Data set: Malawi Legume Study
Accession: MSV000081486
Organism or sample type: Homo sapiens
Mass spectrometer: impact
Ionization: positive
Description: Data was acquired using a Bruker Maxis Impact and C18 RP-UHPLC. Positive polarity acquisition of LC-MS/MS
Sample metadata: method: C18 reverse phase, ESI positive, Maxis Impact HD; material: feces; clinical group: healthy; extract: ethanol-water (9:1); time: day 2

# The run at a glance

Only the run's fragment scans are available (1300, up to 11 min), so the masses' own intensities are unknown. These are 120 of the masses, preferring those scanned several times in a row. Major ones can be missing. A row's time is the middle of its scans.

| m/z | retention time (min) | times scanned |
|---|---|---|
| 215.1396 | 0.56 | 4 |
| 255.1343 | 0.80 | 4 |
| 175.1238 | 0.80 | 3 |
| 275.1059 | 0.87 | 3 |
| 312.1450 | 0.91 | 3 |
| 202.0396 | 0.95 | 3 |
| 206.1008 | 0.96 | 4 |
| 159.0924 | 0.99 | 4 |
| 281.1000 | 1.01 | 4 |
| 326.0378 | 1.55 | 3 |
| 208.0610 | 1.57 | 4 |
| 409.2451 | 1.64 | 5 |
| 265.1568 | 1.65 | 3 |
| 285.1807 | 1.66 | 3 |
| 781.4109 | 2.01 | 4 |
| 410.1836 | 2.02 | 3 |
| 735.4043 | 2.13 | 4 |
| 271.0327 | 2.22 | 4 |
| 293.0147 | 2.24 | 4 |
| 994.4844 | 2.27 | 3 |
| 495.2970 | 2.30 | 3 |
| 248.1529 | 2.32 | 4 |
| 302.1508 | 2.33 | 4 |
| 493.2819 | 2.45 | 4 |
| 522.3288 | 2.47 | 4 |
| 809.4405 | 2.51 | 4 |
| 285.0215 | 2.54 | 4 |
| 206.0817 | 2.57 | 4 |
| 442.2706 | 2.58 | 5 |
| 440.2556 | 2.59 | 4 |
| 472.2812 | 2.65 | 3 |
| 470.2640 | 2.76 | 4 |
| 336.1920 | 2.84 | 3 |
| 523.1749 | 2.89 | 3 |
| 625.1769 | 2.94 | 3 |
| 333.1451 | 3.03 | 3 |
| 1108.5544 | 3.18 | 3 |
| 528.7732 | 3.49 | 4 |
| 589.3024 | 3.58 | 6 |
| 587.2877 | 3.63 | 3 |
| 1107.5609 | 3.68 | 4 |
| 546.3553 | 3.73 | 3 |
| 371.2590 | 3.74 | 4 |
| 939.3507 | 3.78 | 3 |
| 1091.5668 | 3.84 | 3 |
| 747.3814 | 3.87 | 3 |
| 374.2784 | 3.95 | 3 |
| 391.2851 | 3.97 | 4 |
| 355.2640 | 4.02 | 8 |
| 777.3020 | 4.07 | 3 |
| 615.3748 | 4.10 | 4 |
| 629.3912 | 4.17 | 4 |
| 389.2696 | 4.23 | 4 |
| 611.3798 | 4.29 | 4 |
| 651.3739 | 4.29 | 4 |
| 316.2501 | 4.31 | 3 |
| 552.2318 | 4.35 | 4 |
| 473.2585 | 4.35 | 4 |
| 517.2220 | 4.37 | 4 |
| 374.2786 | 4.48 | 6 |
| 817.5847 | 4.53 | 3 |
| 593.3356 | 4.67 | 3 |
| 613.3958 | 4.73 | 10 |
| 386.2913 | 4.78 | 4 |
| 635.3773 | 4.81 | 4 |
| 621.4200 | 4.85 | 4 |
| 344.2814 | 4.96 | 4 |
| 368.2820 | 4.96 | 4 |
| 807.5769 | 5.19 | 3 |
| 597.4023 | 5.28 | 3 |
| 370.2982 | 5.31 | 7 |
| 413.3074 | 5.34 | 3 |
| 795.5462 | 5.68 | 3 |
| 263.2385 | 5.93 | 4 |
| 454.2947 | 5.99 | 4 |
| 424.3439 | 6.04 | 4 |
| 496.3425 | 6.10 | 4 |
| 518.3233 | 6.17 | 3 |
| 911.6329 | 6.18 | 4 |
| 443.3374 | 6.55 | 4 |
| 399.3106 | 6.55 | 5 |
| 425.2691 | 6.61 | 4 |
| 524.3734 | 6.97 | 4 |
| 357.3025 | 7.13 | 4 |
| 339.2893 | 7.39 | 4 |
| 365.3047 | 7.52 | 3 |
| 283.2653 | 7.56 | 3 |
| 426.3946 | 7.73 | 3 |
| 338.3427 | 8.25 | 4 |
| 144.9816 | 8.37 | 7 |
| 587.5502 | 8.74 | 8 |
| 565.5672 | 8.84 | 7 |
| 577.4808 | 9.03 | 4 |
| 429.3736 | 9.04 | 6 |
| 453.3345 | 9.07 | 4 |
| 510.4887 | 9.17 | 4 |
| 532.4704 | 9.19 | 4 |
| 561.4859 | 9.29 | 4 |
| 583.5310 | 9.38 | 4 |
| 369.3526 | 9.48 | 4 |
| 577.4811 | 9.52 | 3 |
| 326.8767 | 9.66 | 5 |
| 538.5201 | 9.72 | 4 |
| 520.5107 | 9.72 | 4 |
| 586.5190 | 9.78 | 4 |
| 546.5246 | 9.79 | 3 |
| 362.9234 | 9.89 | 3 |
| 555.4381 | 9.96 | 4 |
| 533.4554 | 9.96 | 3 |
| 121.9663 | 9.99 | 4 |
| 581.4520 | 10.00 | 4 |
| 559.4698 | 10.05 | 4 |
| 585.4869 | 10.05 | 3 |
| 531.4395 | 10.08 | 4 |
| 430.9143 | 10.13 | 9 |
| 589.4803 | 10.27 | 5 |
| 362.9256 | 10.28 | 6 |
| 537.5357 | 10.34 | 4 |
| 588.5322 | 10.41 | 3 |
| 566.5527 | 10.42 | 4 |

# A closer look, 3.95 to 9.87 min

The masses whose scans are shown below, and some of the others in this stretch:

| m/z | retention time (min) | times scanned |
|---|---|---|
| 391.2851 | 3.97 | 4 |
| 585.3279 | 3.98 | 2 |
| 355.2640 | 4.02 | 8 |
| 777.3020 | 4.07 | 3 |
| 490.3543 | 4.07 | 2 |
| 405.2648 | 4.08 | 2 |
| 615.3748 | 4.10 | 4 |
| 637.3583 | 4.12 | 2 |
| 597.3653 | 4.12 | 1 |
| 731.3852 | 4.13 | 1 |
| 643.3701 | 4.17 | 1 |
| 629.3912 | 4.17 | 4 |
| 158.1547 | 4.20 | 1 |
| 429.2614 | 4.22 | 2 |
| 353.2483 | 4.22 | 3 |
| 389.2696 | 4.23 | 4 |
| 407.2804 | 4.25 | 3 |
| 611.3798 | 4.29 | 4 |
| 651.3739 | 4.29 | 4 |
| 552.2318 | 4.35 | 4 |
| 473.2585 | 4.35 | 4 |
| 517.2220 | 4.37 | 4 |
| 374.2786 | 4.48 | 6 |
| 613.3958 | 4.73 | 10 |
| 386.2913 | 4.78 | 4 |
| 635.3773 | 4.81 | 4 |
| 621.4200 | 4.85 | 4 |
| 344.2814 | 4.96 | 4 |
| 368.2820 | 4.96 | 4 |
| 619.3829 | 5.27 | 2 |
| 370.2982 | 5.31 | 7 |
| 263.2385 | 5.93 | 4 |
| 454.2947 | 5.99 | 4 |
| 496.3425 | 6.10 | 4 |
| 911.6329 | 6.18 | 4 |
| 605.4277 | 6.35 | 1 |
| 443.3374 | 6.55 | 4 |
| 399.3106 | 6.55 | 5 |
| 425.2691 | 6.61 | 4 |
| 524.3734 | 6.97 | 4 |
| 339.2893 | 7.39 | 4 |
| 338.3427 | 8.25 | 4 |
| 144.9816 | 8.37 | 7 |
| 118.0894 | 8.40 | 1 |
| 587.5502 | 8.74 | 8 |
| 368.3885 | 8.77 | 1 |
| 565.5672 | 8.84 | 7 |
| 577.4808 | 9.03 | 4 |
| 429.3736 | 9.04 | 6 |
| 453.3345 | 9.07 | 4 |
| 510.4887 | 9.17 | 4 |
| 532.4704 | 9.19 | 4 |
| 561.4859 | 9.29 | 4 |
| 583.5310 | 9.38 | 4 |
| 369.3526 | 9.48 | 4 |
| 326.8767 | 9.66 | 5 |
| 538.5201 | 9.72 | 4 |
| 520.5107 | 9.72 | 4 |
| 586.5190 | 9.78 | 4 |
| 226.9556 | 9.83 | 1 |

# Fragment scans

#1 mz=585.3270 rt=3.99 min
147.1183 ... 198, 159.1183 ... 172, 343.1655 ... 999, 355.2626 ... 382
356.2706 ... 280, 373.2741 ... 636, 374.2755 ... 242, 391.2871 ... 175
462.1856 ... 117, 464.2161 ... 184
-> Peaks explained: 373.2741 C24H37O3+, 355.2626 C24H35O2+. C30H49O11+; most likely C30H48O11 as [M+H]+. No structure assigned. Likely class: Steroids and steroid derivatives.

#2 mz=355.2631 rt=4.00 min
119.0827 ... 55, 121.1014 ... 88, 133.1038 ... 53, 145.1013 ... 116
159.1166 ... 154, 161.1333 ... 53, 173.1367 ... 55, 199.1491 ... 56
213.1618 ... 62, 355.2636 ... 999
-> Peaks explained: 199.1491 C15H19+, 161.1333 C12H17+, 159.1166 C12H15+, 145.1013 C11H13+, 121.1014 C9H13+. The ion is C24H35O2+. May be an in-source fragment.

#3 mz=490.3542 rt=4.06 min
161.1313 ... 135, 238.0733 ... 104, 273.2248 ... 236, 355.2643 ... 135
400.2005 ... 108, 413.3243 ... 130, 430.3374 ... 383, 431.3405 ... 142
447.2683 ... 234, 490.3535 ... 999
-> The ion is C29H48NO5+. This scan alone may not settle the call.

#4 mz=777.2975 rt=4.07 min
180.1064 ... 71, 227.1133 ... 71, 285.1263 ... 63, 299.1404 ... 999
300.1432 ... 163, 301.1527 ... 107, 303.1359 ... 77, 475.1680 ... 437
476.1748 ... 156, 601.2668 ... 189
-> Best ion formula, uncertain: C39H45N4O13+. This scan alone may not settle the call.

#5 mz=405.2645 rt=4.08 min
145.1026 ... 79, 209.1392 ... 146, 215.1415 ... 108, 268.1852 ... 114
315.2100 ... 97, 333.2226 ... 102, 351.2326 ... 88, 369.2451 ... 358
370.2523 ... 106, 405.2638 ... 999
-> Fragment formulas: 369.2451 C24H33O3+, 209.1392 C9H21O5+. The ion is C24H37O5+.

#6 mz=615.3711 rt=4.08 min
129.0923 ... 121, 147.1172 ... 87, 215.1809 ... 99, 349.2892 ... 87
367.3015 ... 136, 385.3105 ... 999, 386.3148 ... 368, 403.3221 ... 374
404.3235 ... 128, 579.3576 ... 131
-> Fragments with one fitting formula: 147.1172 C11H15+, 129.0923 C7H13O2+.

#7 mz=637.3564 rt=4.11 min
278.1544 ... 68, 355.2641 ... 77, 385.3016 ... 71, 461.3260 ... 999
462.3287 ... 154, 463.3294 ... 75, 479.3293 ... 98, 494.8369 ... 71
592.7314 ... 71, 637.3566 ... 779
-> C32H54NaO11+; most likely C32H54O11 as [M+Na]+. No structure assigned.

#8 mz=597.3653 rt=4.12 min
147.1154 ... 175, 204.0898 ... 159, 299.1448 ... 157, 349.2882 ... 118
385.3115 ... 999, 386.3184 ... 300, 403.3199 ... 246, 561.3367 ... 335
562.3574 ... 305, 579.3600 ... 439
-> Fragment formulas: 386.3184 C24H40N3O+, 385.3115 C26H41O2+, 349.2882 C21H37N2O2+, 299.1448 C22H19O+. Best ion formula, uncertain: C33H49N4O6+.

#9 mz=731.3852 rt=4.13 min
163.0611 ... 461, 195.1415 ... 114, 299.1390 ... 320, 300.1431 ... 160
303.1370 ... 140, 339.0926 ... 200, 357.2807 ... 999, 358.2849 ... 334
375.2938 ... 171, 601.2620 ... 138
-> Best ion formula, uncertain: C36H59O15+. This scan alone may not settle the call.

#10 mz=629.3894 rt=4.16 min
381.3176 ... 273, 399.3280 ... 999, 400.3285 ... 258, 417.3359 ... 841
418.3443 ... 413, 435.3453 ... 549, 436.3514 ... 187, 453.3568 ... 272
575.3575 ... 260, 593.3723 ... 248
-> Best ion formula, uncertain: C33H57O11+. This scan alone may not settle the call.
Structure candidates for C33H56O11 [M+H]+, most likely first:
- CC(CC(CC(C)(C)O)OC1OC(C(=O)O)C(O)C(O)C1O)C1CCC2C3C(O)CC4CC(O)CCC4(C)C3CC(O)C12C, p=0.16
- other, p=0.84

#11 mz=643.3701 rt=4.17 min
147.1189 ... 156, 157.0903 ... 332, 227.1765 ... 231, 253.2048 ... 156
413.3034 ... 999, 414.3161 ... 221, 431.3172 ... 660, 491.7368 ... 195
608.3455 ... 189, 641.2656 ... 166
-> The ion is C33H55O12+. This scan alone may not settle the call. Much of the strong signal is not assigned to this ion.

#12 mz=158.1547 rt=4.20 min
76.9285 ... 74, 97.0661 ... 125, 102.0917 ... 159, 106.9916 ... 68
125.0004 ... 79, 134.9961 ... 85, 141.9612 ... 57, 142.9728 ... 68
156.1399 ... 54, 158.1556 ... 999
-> C9H20NO+; most likely C9H19NO as [M+H]+. No structure assigned.

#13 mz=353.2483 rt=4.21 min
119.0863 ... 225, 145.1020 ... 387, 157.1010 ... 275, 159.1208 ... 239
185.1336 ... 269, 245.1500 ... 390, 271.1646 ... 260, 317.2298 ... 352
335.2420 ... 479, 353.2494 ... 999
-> Fragments: 157.1010 C12H13+, 145.1020 C11H13+. Best ion formula, uncertain: C24H33O2+.

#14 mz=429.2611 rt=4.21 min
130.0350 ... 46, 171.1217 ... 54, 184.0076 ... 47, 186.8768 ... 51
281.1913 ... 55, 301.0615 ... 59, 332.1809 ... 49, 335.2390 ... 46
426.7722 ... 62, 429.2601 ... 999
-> Best ion formula, uncertain: C24H38NaO5+. This scan alone may not settle the call.

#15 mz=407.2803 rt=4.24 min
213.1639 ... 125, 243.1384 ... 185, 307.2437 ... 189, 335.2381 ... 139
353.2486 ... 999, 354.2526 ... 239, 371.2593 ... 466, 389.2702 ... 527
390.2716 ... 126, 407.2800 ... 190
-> The precursor loses H2O (water) to 389.2702. C24H38O5, [M+H]+: 3-alpha-7-beta-12-keto or an isomer (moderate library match). CC(CCC(=O)O)C1CCC2C3C(O)CC4CC(O)CCC4(C)C3CC(=O)C12C

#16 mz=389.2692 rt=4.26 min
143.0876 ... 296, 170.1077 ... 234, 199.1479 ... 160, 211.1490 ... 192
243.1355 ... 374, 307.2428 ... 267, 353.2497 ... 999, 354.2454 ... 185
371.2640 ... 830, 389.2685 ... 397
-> Elutes with scan 15, and together they fit one molecule, C24H38O5, as [M+H]+ there and [M+H-H2O]+ here. The ion is then C24H37O4+.

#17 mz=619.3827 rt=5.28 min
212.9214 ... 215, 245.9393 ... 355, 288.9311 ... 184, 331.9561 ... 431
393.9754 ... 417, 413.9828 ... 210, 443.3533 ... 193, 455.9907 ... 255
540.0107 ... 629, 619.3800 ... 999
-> Best ion formula, uncertain: C33H56NaO9+. Another ion of the same compound would help confirm this. Much of the strong signal is not assigned to this ion.

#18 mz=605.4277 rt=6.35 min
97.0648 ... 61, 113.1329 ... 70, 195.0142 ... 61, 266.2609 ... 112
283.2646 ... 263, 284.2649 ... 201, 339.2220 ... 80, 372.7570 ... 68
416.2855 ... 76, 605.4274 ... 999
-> Fragments with one fitting formula: 113.1329 C8H17+.

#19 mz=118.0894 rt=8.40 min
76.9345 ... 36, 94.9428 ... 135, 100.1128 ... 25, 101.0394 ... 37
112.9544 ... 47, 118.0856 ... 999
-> Best ion formula, uncertain: C5H12NO2+.

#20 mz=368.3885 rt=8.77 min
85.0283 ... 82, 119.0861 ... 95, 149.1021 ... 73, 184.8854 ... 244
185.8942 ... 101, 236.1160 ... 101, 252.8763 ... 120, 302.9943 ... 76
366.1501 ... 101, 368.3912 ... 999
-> Fragments with one fitting formula: 119.0861 C9H11+, 85.0283 C4H5O2+.

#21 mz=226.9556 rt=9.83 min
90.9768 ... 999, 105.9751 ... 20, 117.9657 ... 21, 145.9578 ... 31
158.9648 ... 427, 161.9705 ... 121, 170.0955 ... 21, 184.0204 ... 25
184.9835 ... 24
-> Likely inorganic or metal-containing ion.

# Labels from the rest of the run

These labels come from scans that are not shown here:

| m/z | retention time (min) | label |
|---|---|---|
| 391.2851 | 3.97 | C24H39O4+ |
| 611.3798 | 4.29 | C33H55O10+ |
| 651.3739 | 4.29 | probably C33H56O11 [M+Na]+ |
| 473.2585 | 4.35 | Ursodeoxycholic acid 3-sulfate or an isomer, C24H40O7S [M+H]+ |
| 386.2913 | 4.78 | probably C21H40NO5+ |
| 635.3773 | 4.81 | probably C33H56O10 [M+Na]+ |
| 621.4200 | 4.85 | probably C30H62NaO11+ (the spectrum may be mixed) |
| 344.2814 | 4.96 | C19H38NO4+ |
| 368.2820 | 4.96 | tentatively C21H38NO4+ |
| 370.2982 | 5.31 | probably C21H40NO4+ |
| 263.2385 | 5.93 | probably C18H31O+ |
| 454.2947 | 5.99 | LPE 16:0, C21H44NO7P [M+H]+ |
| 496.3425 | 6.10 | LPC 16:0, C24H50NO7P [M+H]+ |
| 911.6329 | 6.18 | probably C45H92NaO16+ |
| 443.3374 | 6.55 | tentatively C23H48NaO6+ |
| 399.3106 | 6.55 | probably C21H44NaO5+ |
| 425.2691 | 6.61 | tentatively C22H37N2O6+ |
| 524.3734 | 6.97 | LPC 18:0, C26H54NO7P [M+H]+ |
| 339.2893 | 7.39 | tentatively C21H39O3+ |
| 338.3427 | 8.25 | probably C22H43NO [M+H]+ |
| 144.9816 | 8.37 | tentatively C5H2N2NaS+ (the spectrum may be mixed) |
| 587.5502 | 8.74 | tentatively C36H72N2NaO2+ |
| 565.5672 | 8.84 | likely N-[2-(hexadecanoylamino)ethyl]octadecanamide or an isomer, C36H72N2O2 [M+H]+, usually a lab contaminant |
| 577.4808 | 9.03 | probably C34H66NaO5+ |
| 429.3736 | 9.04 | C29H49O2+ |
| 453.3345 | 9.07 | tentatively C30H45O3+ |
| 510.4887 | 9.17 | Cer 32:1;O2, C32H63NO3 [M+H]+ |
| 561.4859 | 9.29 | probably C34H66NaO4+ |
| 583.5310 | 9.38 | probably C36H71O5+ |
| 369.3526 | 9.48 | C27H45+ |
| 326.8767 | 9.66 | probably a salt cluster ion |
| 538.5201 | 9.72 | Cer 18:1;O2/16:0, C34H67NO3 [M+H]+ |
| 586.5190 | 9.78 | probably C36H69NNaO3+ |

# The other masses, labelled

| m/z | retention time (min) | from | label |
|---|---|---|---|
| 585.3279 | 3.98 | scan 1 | probably C30H48O11 [M+H]+ |
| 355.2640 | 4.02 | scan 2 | probably C24H35O2+ |
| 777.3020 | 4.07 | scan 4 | tentatively C39H45N4O13+ |
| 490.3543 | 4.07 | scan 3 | probably C29H48NO5+ |
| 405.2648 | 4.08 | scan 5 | probably C24H37O5+ |
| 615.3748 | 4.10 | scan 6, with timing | probably [M+H]+ of the molecule that gives 637.3583 (C32H54O11) |
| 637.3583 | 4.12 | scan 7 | probably C32H54O11 [M+Na]+ |
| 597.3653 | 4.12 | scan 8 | tentatively C33H49N4O6+ |
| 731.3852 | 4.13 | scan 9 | tentatively C36H59O15+ |
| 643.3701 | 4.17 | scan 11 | probably C33H55O12+ (the spectrum may be mixed) |
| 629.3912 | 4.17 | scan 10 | tentatively C33H57O11+ |
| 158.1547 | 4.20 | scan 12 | probably C9H19NO [M+H]+ |
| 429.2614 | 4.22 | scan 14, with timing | probably [M+Na]+ of the molecule that gives 407.2804 (tentatively 3-alpha-7-beta-12-keto or an isomer) |
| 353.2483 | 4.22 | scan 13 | tentatively C24H33O2+ |
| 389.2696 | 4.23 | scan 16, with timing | probably [M+H-H2O]+ of the molecule that gives 407.2804 (tentatively 3-alpha-7-beta-12-keto or an isomer) |
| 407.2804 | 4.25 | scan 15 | tentatively 3-alpha-7-beta-12-keto or an isomer, C24H38O5 [M+H]+ |
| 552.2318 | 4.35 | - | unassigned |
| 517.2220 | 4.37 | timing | probably [M+2Na-H]+ of the molecule that gives 473.2585 (Ursodeoxycholic acid 3-sulfate or an isomer) |
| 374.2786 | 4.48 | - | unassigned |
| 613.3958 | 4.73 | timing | probably [M+H]+ of the molecule that gives 635.3773 (C33H56O10) |
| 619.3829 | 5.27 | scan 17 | tentatively C33H56NaO9+ (the spectrum may be mixed) |
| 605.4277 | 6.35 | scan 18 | unassigned |
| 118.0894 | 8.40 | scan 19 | tentatively C5H12NO2+ |
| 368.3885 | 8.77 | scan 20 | unassigned |
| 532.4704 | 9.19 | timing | probably [M+Na]+ of the molecule that gives 510.4887 (Cer 32:1;O2) |
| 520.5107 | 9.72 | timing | probably [M+H-H2O]+ of the molecule that gives 538.5201 (Cer 18:1;O2/16:0) |
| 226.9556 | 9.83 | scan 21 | probably an inorganic or metal-containing ion |

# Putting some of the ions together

- At 4.12 min, 2 masses probably come from one molecule, C32H54O11: 637.3583 [M+Na]+ and 615.3748 [M+H]+.
- At 4.25 min, 3 masses probably come from one molecule, tentatively 3-alpha-7-beta-12-keto or an isomer (C24H38O5): 407.2804 [M+H]+, 429.2614 [M+Na]+ and 389.2696 [M+H-H2O]+.
- At 4.35 min, 2 masses probably come from one molecule, Ursodeoxycholic acid 3-sulfate or an isomer (C24H40O7S): 473.2585 [M+H]+ and 517.2220 [M+2Na-H]+.
- At 4.81 min, 2 masses probably come from one molecule, C33H56O10: 635.3773 [M+Na]+ and 613.3958 [M+H]+.
- At 9.17 min, 2 masses probably come from one molecule, Cer 32:1;O2 (C32H63NO3): 510.4887 [M+H]+ and 532.4704 [M+Na]+.
- At 9.72 min, 2 masses probably come from one molecule, Cer 18:1;O2/16:0 (C34H67NO3): 538.5201 [M+H]+ and 520.5107 [M+H-H2O]+.